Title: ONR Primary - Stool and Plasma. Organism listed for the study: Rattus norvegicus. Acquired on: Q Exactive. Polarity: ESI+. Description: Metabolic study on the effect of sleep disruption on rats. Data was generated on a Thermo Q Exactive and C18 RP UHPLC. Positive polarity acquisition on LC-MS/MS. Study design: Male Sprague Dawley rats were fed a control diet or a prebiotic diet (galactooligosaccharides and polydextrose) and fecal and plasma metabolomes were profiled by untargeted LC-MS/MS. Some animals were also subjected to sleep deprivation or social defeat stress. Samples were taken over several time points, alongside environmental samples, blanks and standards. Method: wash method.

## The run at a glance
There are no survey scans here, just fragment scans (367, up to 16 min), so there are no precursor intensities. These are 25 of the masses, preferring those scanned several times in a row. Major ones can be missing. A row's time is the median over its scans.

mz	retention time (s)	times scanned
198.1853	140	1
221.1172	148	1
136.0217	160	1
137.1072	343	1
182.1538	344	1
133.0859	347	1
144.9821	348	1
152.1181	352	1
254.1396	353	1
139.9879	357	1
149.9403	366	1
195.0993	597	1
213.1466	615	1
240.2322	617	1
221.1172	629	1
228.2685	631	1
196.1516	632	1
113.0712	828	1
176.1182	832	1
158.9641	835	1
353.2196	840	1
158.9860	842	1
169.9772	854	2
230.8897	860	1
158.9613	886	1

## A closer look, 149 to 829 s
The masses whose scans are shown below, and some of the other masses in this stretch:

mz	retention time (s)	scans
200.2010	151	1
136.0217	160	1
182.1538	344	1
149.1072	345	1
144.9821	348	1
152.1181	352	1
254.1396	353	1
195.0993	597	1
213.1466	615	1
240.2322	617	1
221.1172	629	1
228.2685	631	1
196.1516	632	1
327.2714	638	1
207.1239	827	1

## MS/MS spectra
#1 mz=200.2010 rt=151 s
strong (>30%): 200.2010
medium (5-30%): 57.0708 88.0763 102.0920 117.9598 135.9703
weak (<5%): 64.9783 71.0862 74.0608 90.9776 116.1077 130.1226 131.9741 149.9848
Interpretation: Ion C12H26NO+, likely [M+H]+ of C12H25NO; structure open. (p = 0.93). Class: Fatty Acyls. A better scan would help confirm this.
Peak assignments:
- 57.0708 C4H9+
- 71.0862 C5H11+
- 74.0608 C3H8NO+
- 88.0763 C4H10NO+
- 102.0920 C5H12NO+ (C7H14 lost)
- 116.1077 C6H14NO+ (C6H12 lost)
- 130.1226 C7H16NO+ (C5H10 lost)
- 200.2010 precursor
Candidates for C12H25NO [M+H]+, with the chance of each:
- N,N-diethyloctanamide, CCCCCCCC(=O)N(CC)CC (8%)
- Dodecanamide, CCCCCCCCCCCC(N)=O (7%)
- none of these (85%)

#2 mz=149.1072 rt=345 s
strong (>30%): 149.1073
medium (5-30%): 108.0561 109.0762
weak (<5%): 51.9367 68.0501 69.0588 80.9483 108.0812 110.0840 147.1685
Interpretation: Ion formula probably C9H13N2+.

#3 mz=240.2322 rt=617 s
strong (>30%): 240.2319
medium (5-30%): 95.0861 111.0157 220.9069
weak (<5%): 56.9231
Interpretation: Composition C15H30NO+; not identified further.

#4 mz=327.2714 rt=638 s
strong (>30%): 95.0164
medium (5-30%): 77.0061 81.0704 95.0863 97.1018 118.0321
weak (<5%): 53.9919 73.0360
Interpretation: No confident formula. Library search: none.

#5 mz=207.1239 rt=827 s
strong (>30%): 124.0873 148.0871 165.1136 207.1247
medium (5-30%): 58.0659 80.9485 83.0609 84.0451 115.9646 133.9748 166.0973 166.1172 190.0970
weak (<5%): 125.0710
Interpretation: Ion C10H15N4O+, likely [M+H]+ of C10H14N4O; structure open. (p = 0.79).
Peak assignments:
- 58.0659 C3H8N+
- 83.0609 C4H7N2+
- 84.0451 C4H6NO+
- 124.0873 C6H10N3+ (C4H5NO lost)
- 148.0871 C8H10N3+ (C2H5NO lost)
- 165.1136 C8H13N4+ (C2H2O lost)
- 166.0973 C8H12N3O+ (C2H3N lost)
- 190.0970 C10H12N3O+ (NH3 lost)
- 207.1247 precursor

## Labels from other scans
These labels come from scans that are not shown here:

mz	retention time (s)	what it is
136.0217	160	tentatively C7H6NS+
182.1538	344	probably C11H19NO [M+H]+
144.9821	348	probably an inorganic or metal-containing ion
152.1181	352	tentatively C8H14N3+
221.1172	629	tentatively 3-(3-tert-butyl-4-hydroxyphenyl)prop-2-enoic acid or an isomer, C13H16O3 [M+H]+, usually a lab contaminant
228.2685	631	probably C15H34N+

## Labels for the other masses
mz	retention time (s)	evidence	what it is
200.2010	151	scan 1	probably C12H25NO [M+H]+
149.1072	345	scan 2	tentatively C9H13N2+
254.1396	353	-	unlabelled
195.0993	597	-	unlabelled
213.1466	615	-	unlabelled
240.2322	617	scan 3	probably C15H30NO+
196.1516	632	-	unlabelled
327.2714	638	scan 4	unlabelled
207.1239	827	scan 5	probably C10H14N4O [M+H]+